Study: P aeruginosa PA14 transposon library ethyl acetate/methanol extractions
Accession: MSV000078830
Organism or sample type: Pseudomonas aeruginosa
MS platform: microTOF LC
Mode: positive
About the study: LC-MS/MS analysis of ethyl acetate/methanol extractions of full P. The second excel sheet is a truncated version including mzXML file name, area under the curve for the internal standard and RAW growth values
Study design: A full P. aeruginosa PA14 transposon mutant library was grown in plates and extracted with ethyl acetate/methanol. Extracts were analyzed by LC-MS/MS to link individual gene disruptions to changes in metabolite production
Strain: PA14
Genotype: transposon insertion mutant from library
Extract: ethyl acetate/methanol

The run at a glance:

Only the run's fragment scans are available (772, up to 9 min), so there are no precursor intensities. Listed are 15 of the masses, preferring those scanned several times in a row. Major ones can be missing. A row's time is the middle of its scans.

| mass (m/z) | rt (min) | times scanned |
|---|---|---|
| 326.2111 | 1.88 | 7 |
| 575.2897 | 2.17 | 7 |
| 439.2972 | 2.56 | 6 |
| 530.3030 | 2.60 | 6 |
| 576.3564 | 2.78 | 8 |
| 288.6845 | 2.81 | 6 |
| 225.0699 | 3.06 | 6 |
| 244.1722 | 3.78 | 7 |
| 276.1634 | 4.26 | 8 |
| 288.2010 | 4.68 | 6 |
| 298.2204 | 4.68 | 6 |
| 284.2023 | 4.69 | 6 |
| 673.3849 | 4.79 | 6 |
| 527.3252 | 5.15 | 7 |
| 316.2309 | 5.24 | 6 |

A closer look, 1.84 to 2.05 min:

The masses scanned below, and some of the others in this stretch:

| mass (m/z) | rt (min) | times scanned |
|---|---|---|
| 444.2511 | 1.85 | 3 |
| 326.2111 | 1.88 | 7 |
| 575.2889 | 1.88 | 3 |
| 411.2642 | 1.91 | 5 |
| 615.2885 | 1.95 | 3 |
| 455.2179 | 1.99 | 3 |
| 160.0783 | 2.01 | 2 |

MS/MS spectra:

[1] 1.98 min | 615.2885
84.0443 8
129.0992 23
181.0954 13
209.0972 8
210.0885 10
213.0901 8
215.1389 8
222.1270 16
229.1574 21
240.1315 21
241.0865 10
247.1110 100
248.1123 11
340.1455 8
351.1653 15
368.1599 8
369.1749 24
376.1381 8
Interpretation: Ion C26H43N6O9S+, likely [M+H]+ of C26H42N6O9S; structure open. This scan alone may not settle the call.
Annotated peaks: 229.1574 C16H21O+; 215.1389 C10H19N2O3+; 84.0443 C4H6NO+
Possible structures for C26H42N6O9S [M+H]+ (probability): CSCCC(NC(=O)C1CCCN1C(=O)C(CCC(=O)O)NC(=O)C(CCCCN)NC(=O)C1CCC(=O)N1)C(=O)O (in silico), p=0.15; other, p=0.85

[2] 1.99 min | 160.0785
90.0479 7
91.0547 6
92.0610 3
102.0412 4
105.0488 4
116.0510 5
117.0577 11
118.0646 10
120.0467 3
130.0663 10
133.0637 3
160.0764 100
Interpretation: Ion C10H10NO+, likely [M+H]+ of C10H9NO; structure open.
Annotated peaks: 160.0764 C10H10NO+ precursor; 133.0637 C9H9O+; 130.0663 C9H8N+; 118.0646 C8H8N+; 116.0510 C8H6N+; 91.0547 C7H7+
Possible structures for C10H9NO [M+H]+ (probability): Indole-3-acetaldehyde, O=CCc1c[nH]c2ccccc12, p=0.09; N-Acetylindole, CC(=O)n1ccc2ccccc21, p=0.04; other, p=0.87

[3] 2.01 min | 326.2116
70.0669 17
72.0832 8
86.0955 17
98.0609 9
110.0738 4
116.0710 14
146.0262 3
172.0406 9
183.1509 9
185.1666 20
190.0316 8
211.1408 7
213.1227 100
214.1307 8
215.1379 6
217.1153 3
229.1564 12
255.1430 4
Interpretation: [M+H]+ of C16H27N3O4; a weak lead is Ile-Pro-Pro, CCC(C)C(N)C(=O)N1CCCC1C(=O)N1CCCC1C(=O)O or something close to it.
Annotated peaks: 229.1564 C11H21N2O3+; 215.1379 C10H19N2O3+; 213.1227 C10H17N2O3+; 185.1666 C10H21N2O+; 183.1509 C10H19N2O+; 172.0406 C10H6NO2+; 116.0710 C5H10NO2+; 98.0609 C5H8NO+; 86.0955 C5H12N+; 70.0669 C4H8N+
Possible structures for C16H27N3O4 [M+H]+ (probability): Ile-Pro-Pro, CCC(C)C(N)C(=O)N1CCCC1C(=O)N1CCCC1C(=O)O, p=0.32; Leu-Pro-Pro, CC(C)CC(N)C(=O)N1CCCC1C(=O)N1CCCC1C(=O)O, p=0.26; other, p=0.42

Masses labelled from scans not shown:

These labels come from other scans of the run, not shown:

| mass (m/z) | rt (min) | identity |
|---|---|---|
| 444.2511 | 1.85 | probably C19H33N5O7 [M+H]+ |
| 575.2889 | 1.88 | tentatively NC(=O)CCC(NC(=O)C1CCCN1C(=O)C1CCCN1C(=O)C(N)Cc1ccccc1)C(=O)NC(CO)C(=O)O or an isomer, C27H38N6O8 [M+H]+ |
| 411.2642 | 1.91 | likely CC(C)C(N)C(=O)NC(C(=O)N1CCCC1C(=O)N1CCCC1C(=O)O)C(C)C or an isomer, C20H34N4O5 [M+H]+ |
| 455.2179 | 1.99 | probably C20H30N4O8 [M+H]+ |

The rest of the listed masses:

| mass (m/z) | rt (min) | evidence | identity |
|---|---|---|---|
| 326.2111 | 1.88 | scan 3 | tentatively Ile-Pro-Pro or an isomer, C16H27N3O4 [M+H]+ |
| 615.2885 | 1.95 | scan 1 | probably C26H42N6O9S [M+H]+ |
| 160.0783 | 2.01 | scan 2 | probably C10H9NO [M+H]+ |